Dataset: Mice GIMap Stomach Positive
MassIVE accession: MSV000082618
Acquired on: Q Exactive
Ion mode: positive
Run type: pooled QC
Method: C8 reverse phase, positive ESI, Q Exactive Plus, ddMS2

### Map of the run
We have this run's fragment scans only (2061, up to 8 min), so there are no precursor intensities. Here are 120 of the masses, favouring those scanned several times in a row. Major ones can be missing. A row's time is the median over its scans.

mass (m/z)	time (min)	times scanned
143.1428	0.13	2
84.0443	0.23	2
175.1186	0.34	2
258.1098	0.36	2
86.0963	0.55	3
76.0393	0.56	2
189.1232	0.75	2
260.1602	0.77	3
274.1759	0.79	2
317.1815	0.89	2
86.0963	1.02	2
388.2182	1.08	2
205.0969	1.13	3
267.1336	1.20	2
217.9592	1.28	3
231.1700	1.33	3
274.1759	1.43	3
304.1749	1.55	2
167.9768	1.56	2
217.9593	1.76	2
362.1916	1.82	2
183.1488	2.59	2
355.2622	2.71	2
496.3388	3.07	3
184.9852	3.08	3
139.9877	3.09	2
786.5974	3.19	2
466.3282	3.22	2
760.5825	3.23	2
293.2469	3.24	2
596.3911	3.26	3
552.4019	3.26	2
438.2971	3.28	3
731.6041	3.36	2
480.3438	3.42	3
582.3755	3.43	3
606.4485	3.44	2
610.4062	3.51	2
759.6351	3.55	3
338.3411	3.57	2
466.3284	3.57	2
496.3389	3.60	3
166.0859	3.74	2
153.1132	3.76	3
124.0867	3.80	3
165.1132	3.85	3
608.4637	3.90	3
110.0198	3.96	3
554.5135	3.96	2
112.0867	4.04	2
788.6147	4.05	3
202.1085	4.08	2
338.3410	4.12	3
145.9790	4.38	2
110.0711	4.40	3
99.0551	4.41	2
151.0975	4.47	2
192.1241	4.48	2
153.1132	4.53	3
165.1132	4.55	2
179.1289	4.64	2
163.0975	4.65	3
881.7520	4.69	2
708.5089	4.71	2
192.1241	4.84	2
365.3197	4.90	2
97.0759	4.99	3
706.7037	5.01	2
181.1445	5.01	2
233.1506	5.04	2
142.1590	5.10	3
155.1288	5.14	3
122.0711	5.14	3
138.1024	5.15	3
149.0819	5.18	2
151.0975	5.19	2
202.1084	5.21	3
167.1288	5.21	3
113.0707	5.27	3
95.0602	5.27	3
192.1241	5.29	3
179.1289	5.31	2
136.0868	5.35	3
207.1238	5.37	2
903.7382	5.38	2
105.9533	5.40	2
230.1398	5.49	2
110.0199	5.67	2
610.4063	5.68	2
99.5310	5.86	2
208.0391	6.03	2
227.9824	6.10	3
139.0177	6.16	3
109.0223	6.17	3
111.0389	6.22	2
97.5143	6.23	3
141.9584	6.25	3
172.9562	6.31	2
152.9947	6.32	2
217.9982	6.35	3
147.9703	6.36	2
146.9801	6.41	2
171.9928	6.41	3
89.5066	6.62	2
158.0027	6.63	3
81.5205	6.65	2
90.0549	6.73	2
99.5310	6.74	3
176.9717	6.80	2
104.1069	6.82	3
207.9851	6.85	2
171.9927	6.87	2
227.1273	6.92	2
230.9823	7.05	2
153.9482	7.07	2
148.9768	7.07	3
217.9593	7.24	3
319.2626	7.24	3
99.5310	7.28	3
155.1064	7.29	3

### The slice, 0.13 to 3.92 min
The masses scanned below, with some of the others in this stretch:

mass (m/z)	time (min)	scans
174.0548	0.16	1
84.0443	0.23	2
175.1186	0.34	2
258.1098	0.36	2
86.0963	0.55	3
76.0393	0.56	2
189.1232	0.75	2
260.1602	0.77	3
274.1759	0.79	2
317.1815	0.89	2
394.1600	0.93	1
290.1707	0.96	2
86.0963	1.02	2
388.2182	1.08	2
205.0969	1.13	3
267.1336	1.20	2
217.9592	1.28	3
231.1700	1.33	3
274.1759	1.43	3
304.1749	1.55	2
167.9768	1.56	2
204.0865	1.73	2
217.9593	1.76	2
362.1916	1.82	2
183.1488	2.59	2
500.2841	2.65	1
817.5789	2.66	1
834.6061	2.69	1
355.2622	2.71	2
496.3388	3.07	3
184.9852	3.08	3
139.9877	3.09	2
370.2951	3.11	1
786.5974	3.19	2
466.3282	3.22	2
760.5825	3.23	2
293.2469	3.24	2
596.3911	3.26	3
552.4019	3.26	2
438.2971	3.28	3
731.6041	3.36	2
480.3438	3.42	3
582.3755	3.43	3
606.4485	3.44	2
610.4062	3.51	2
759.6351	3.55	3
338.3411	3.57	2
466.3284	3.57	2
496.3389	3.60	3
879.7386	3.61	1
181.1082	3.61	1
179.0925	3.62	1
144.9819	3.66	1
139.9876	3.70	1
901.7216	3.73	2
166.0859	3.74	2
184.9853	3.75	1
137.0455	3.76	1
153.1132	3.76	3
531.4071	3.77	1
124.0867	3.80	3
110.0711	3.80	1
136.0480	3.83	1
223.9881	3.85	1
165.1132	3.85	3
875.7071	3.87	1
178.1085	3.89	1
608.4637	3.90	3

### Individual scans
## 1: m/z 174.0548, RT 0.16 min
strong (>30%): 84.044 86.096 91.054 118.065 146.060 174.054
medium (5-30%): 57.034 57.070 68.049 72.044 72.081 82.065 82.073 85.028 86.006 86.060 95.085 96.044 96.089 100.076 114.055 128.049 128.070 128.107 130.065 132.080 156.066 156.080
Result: The ion is C10H8NO2+.

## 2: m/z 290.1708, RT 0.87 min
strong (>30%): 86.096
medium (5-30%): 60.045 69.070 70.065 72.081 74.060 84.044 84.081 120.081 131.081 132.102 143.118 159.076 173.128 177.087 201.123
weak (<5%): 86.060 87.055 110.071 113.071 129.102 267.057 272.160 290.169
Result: [M+H]+ of C12H23N3O5; a weak lead is Ile-Ser-Ala, CCC(C)C(N)C(=O)NC(CO)C(=O)NC(C)C(=O)O or something close to it. (p = 0.52). Likely class: Polypeptides.
Candidates for C12H23N3O5 [M+H]+, with the chance of each:
Ile-Ser-Ala, CCC(C)C(N)C(=O)NC(CO)C(=O)NC(C)C(=O)O (0.27)
Leu-Ser-Ala, CC(C)CC(N)C(=O)NC(CO)C(=O)NC(C)C(=O)O (0.09)
something else (0.64)

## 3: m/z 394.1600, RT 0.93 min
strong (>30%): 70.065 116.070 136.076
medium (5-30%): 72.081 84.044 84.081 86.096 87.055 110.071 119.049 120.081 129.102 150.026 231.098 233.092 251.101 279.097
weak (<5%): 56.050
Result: Fragments: 116.070 C5H10NO2+, 70.065 C4H8N+. [M+H]+ of C18H23N3O7; a weak lead is Tyr-Asp-Pro, NC(Cc1ccc(O)cc1)C(=O)NC(CC(=O)O)C(=O)N1CCCC1C(=O)O or something close to it. (p = 0.68) Likely class: Carboxylic acids and derivatives.

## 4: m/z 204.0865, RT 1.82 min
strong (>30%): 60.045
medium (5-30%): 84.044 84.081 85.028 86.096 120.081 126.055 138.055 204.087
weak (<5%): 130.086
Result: The ion is C8H14NO5+. A better scan would help confirm this. (p = 0.96)

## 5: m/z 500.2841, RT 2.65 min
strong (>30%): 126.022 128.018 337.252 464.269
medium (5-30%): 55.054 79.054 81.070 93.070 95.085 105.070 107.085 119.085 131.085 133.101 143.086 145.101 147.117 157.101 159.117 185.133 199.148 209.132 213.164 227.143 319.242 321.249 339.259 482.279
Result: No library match. No formula scored well. By mass alone: 159.117 C12H15+, 157.101 C12H13+, 107.085 C8H11+, 105.070 C8H9+, 81.070 C6H9+.

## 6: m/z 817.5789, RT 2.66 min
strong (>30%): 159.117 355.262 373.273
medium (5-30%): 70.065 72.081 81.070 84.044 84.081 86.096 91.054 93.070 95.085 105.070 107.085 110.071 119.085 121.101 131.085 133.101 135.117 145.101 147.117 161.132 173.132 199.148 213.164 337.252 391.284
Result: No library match. No formula scored well. By mass alone: 159.117 C12H15+, 105.070 C8H9+, 84.081 C5H10N+, 81.070 C6H9+, 70.065 C4H8N+. Commonly read as 84.081 (lysine or pipecolate immonium), 70.065 (proline immonium), though other structures fit.

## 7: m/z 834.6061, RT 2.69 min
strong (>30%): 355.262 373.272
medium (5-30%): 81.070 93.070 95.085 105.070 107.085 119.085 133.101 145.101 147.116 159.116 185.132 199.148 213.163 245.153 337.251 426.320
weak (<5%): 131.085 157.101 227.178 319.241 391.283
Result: Likely cholic acid, CC(CCC(=O)O)C1CCC2C3C(O)CC4CC(O)CCC4(C)C3CC(O)C12C or a close isomer (C24H40O5, [2M+NH4]+). (p = 0.88) Likely class: Steroids and steroid derivatives. This ion alone may not settle the call.

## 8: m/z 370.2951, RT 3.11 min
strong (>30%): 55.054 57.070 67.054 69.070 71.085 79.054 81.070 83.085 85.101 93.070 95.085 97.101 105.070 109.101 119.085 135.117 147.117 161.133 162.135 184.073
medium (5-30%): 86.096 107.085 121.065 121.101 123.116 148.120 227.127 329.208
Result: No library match. Tentative formulas, best first: C21H40NO4+, score 0.87. By mass alone: 109.101 C8H13+, 95.085 C7H11+, 81.070 C6H9+, 71.085 C5H11+, 57.070 C4H9+.

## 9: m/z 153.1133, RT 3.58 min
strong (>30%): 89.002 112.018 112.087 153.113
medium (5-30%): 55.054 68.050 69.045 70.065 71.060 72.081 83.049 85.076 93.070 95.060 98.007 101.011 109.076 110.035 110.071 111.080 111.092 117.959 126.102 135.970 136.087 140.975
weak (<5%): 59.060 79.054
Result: Ion formula probably C7H13N4+. (p = 0.81)

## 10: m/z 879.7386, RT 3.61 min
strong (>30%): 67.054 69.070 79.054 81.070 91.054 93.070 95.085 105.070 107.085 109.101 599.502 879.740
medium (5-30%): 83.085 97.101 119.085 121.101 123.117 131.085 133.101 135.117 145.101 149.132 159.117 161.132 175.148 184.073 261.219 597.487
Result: Likely formula C55H100O6 ([M+Na]+, ion C55H100NaO6+). (p = 0.89) Likely class: Glycerolipids.

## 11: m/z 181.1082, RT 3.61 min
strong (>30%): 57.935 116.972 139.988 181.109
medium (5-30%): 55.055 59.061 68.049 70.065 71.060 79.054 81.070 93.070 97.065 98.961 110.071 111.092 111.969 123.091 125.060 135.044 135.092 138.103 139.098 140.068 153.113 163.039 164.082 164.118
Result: The ion is C8H13N4O+. This ion alone may not settle the call.

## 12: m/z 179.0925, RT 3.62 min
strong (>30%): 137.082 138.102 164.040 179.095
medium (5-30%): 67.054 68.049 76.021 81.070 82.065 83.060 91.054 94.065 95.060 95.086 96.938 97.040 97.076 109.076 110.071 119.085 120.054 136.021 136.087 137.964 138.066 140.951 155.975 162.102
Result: Likely formula C8H10N4O ([M+H]+, ion C8H11N4O+). A better scan would help confirm this. (p = 0.85).
Candidates for C8H10N4O [M+H]+, with the chance of each:
5-methyl-3-[(5-methylpyrazol-1-yl)methyl]-1,2,4-oxadiazole, Cc1nc(Cn2nccc2C)no1 (0.06)
5-methyl-3-[(3-methylpyrazol-1-yl)methyl]-1,2,4-oxadiazole, Cc1ccn(Cc2noc(C)n2)n1 (0.05)
5-methyl-3-[(4-methylpyrazol-1-yl)methyl]-1,2,4-oxadiazole, Cc1cnn(Cc2noc(C)n2)c1 (0.04)
something else (0.85)

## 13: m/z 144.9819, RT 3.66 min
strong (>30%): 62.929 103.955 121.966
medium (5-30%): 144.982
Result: Reads as inorganic or metal-containing ion. (p = 0.80)

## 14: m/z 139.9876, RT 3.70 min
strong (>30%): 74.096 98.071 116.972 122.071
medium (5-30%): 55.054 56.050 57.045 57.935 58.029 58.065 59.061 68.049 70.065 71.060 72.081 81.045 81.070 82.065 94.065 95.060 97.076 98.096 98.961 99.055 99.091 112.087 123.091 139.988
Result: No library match. No formula scored well.

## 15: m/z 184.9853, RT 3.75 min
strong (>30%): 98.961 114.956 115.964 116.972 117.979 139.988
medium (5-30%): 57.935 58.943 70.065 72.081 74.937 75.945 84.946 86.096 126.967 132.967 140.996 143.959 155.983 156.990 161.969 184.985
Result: Reads as inorganic or metal-containing ion. (p = 0.80)

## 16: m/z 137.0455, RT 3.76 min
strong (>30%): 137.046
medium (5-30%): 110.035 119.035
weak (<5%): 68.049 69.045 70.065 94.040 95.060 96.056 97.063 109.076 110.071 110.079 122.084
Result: Tentatively Hypoxanthine, Oc1ncnc2nc[nH]c12 (C5H4N4O, [M+H]+).

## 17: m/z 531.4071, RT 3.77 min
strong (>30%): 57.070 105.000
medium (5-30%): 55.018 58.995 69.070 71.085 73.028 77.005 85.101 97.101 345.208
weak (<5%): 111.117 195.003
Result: Likely CCCCCCCCCCCCOC(=O)CCSCCC(=O)OCCCCCCC(O)CCCCC or a close isomer (C30H58O5S, [M+H]+). (p = 0.87) Likely class: Carboxylic acids and derivatives.

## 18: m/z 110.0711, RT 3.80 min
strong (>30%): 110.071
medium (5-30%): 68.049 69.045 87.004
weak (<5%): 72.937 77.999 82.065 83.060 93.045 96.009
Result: Assigned product ions: 93.045 C5H5N2+, 83.060 C4H7N2+, 69.045 C3H5N2+, 68.049 C4H6N+. Ion formula probably C5H8N3+.

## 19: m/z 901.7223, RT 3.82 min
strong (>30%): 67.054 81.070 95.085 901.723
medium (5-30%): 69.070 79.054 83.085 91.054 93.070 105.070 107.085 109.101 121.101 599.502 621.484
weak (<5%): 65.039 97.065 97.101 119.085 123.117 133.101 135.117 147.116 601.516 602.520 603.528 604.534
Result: Ion formula probably C57H98NaO6+.

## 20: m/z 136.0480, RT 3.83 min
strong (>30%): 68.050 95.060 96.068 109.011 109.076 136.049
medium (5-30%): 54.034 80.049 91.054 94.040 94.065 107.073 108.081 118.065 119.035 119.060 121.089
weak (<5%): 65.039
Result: The ion is C4H7N3NaO+. This ion alone may not settle the call.

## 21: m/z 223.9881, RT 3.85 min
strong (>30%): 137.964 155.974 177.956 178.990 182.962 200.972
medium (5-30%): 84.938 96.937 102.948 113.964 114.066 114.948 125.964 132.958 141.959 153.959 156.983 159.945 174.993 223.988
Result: Reads as inorganic or metal-containing ion. (p = 0.80)

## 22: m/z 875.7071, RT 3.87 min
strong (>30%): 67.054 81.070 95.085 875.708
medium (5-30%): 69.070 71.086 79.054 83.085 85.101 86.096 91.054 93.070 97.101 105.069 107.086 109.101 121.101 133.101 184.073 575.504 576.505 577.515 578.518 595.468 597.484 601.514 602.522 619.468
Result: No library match. No formula scored well. By mass alone: 95.085 C7H11+, 93.070 C7H9+, 81.070 C6H9+, 79.054 C6H7+, 67.054 C5H7+.

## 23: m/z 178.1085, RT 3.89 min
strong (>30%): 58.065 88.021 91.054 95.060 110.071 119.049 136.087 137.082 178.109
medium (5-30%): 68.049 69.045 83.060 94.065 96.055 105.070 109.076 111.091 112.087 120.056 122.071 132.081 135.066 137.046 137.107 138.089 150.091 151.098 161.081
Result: The ion is C8H12N5+. (p = 1.00)

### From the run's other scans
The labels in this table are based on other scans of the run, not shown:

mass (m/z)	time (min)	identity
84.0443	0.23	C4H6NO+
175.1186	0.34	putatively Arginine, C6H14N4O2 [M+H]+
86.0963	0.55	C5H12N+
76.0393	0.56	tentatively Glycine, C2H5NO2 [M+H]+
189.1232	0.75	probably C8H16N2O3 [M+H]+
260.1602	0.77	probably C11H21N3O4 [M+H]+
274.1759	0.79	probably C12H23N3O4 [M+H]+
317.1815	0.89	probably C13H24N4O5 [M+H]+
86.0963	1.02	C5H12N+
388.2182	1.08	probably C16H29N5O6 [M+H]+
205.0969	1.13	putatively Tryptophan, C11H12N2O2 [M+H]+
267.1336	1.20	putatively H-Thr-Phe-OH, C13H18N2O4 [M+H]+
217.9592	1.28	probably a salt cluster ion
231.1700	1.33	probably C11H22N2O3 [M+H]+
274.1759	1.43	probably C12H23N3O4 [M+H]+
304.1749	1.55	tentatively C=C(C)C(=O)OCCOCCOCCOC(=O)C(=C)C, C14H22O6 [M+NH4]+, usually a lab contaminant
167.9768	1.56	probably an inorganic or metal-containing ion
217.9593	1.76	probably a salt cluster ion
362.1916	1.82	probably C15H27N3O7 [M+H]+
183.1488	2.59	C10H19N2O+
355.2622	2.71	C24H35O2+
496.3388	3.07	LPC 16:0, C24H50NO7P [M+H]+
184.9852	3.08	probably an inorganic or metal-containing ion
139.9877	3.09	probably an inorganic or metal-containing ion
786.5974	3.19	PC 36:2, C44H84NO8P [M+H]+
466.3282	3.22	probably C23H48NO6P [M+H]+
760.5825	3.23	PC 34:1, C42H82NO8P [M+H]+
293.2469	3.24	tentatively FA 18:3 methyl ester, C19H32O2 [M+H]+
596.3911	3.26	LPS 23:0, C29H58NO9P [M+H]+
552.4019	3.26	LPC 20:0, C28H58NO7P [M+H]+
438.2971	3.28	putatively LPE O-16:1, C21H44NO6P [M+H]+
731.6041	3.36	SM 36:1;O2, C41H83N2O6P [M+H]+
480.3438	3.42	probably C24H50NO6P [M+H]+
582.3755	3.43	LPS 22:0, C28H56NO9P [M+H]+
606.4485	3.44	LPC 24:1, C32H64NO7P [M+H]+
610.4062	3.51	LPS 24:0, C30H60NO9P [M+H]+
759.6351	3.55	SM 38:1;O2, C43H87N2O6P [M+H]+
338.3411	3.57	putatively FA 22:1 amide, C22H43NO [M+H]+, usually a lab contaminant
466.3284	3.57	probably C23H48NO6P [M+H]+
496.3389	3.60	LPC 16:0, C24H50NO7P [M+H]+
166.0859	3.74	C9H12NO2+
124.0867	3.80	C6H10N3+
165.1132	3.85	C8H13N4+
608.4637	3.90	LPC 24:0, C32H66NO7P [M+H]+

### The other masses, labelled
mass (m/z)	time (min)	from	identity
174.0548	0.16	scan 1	probably C10H8NO2+
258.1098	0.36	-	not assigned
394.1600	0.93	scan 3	tentatively Tyr-Asp-Pro or an isomer, C18H23N3O7 [M+H]+
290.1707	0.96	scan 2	tentatively Ile-Ser-Ala or an isomer, C12H23N3O5 [M+H]+
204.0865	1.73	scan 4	probably C8H14NO5+
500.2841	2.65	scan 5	not assigned
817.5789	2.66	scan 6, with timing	probably [2M+H]+ of the molecule that gives 834.6061 (likely cholic acid or an isomer)
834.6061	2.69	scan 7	likely cholic acid or an isomer, C24H40O5 [2M+NH4]+
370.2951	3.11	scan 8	not assigned
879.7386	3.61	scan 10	probably C55H100O6 [M+Na]+
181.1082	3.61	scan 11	probably C8H13N4O+
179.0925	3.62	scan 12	probably C8H10N4O [M+H]+
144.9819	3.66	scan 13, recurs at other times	probably an inorganic or metal-containing ion (perhaps background, or a peak's tail)
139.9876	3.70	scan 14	not assigned
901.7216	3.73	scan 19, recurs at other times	tentatively C57H98NaO6+ (perhaps background, or a peak's tail)
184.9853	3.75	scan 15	probably an inorganic or metal-containing ion
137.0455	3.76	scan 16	tentatively Hypoxanthine, C5H4N4O [M+H]+
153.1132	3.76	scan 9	tentatively C7H13N4+
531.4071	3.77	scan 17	likely CCCCCCCCCCCCOC(=O)CCSCCC(=O)OCCCCCCC(O)CCCCC or an isomer, C30H58O5S [M+H]+, usually a lab contaminant
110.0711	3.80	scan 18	tentatively C5H8N3+
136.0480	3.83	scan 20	probably C4H7N3NaO+
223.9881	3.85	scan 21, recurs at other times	probably an inorganic or metal-containing ion (perhaps background, or a peak's tail)
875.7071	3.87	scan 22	not assigned
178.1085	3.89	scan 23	C8H12N5+

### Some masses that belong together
- At 2.69 min, 2 masses probably come from one molecule, likely cholic acid or an isomer (C24H40O5): 834.6061 [2M+NH4]+ and 817.5789 [2M+H]+.